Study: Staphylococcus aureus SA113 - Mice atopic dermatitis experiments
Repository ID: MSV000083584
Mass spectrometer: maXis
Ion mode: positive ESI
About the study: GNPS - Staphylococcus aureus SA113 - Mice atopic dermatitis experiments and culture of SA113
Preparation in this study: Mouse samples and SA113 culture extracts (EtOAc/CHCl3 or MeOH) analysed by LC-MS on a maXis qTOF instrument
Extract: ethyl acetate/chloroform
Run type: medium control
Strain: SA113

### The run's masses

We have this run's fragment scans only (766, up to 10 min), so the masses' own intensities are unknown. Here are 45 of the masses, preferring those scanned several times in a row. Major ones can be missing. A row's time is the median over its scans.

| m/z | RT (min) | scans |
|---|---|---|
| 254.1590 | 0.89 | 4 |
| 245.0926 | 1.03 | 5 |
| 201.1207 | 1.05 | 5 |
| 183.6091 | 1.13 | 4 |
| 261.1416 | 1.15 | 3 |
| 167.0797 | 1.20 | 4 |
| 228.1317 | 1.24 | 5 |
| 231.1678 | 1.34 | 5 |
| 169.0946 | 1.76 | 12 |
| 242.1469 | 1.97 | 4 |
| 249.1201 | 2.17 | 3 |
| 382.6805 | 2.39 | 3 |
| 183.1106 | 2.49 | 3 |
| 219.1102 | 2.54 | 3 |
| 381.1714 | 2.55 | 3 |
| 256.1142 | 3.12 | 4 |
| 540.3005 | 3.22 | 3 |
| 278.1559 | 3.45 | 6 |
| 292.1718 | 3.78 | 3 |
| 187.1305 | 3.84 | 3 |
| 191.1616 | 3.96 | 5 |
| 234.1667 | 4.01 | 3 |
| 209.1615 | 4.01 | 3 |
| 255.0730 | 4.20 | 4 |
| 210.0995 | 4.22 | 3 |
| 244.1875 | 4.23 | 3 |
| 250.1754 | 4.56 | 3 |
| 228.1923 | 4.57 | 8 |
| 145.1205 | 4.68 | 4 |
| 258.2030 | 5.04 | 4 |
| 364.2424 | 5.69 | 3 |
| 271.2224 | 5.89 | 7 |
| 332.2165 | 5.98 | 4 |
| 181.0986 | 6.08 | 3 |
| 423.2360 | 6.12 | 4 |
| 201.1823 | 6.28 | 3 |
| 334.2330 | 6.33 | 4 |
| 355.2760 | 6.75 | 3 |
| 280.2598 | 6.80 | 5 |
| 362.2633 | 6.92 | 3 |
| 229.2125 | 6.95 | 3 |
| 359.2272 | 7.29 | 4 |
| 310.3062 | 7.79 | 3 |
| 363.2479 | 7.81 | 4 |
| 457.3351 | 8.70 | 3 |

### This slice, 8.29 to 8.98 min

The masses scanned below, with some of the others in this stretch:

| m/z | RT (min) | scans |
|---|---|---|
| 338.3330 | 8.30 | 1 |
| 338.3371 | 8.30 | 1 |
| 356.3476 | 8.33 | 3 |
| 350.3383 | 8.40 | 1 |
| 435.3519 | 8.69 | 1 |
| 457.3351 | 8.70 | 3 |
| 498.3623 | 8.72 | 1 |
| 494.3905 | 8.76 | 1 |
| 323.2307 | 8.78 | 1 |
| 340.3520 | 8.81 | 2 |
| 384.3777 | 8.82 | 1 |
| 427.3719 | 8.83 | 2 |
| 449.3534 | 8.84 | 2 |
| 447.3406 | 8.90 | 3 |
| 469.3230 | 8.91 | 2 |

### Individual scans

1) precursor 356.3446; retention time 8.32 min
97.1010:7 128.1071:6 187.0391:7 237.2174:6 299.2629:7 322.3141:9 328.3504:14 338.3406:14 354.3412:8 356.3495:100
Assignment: Fragments with one fitting formula: 97.1010 C7H13+.

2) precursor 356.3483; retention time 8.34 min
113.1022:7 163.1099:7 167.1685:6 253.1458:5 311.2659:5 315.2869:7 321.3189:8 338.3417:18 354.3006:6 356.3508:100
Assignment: Best ion formula, uncertain: C22H46NO2+.

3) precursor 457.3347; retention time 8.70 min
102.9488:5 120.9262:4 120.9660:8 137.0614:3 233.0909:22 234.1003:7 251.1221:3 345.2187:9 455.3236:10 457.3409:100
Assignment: [M+Na]+ of C24H51O4P, probably Tris(2-ethylhexyl)phosphate, CCCCC(CC)COP(=O)(OCC(CC)CCCC)OCC(CC)CCCC.

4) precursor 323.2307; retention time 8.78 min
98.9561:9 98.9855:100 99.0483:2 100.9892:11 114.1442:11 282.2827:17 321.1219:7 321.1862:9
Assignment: Best ion formula, uncertain: C16H36O4P+. Confidence 0.66. Likely class: Organic phosphoric acids and derivatives.
Peak formulas, by exact mass:
  98.9855 H4O4P+
Ranked candidates for C16H35O4P [M+H]+:
  0.35 Bis(2-ethylhexyl) phosphate, CCCCC(CC)COP(=O)(O)OCC(CC)CCCC
  0.65 none of these

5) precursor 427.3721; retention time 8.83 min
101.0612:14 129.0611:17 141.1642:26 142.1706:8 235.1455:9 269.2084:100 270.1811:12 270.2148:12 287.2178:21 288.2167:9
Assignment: Best ion formula, uncertain: C26H51O4+. A better scan would help confirm this. Much of the strong signal is not assigned to this ion.

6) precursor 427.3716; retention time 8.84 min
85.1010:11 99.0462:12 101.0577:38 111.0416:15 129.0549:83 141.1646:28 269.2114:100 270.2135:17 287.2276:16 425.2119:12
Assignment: Best ion formula, uncertain: C26H51O4+. A better scan would help confirm this. Confidence 0.78.
Peak formulas, by exact mass:
  269.2114 C16H29O3+
  141.1646 C10H21+
  129.0549 C6H9O3+
  85.1010 C6H13+

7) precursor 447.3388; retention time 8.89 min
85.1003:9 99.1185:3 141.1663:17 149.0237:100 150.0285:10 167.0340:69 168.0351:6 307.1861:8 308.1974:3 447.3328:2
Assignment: Likely formula C28H46O4 ([M+H]+, ion C28H47O4+). Confidence 0.92. Likely class: Benzene and substituted derivatives.
Peak formulas, by exact mass:
  167.0340 C8H7O4+
  149.0237 C8H5O3+
  85.1003 C6H13+
Ranked candidates for C28H46O4 [M+H]+:
  0.07 bis(3-ethyl-2-methylheptan-2-yl) benzene-1,2-dicarboxylate, CCCCC(CC)C(C)(C)OC(=O)c1ccccc1C(=O)OC(C)(C)C(CC)CCCC
  0.06 bis(2-propylheptyl) benzene-1,2-dicarboxylate, CCCCCC(CCC)COC(=O)c1ccccc1C(=O)OCC(CCC)CCCCC
  0.05 CC(CCC(=O)OC(C)(C)C)C1CCC2C3C(O)CC4CC(=O)CCC4(C)C3CCC12C
  0.82 none of these

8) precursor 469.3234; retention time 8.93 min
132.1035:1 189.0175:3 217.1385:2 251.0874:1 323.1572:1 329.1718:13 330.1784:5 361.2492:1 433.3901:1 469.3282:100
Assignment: Elutes with scan 7, and the two masses fit one molecule, C28H46O4, as [M+H]+ there and [M+Na]+ here. So this ion is probably C28H46NaO4+.
Peak formulas, by exact mass:
  469.3282 C28H46NaO4+ precursor
  329.1718 C18H26NaO4+
Ranked candidates for C28H46O4 [M+Na]+:
  0.24 Didecyl phthalate, CCCCCCCCCCOC(=O)c1ccccc1C(=O)OCCCCCCCCCC
  0.05 bis(2-propylheptyl) benzene-1,2-dicarboxylate, CCCCCC(CCC)COC(=O)c1ccccc1C(=O)OCC(CCC)CCCCC
  0.71 none of these

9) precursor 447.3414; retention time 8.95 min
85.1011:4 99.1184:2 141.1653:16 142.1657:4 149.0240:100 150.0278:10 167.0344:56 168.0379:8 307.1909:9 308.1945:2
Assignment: Likely formula C28H46O4 ([M+H]+, ion C28H47O4+). Confidence 0.92.
Peak formulas, by exact mass:
  307.1909 C18H27O4+
  167.0344 C8H7O4+
  149.0240 C8H5O3+
  141.1653 C10H21+
  85.1011 C6H13+
Ranked candidates for C28H46O4 [M+H]+:
  0.07 bis(3-ethyl-2-methylheptan-2-yl) benzene-1,2-dicarboxylate, CCCCC(CC)C(C)(C)OC(=O)c1ccccc1C(=O)OC(C)(C)C(CC)CCCC
  0.06 bis(2-propylheptyl) benzene-1,2-dicarboxylate, CCCCCC(CCC)COC(=O)c1ccccc1C(=O)OCC(CCC)CCCCC
  0.05 CC(CCC(=O)OC(C)(C)C)C1CCC2C3C(O)CC4CC(=O)CCC4(C)C3CCC12C
  0.82 none of these

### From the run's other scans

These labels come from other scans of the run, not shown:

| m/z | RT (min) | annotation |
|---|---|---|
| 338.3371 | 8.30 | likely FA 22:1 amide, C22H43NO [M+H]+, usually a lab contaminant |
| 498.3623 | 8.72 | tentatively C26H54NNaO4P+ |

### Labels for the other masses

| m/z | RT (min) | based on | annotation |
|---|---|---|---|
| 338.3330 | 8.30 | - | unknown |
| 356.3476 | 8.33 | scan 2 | tentatively C22H46NO2+ |
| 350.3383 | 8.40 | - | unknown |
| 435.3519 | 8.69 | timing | probably [M+H]+ of the molecule that gives 457.3351 (likely Tris(2-ethylhexyl)phosphate), usually a lab contaminant |
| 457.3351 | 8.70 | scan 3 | likely Tris(2-ethylhexyl)phosphate, C24H51O4P [M+Na]+, usually a lab contaminant |
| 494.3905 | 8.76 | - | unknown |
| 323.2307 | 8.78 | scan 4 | tentatively C16H36O4P+ |
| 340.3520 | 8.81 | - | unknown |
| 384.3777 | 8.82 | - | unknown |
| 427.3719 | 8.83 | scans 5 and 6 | tentatively C26H51O4+ (the spectrum may be mixed) |
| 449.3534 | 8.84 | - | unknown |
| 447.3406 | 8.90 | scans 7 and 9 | probably C28H46O4 [M+H]+ |
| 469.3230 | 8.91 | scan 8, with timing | probably [M+Na]+ of the molecule that gives 447.3406 (C28H46O4) |

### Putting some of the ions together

- At 8.70 min, 2 masses probably come from one molecule, likely Tris(2-ethylhexyl)phosphate (C24H51O4P), usually a lab contaminant: 457.3351 [M+Na]+ and 435.3519 [M+H]+.
- At 8.90 min, 2 masses probably come from one molecule, C28H46O4: 447.3406 [M+H]+ and 469.3230 [M+Na]+.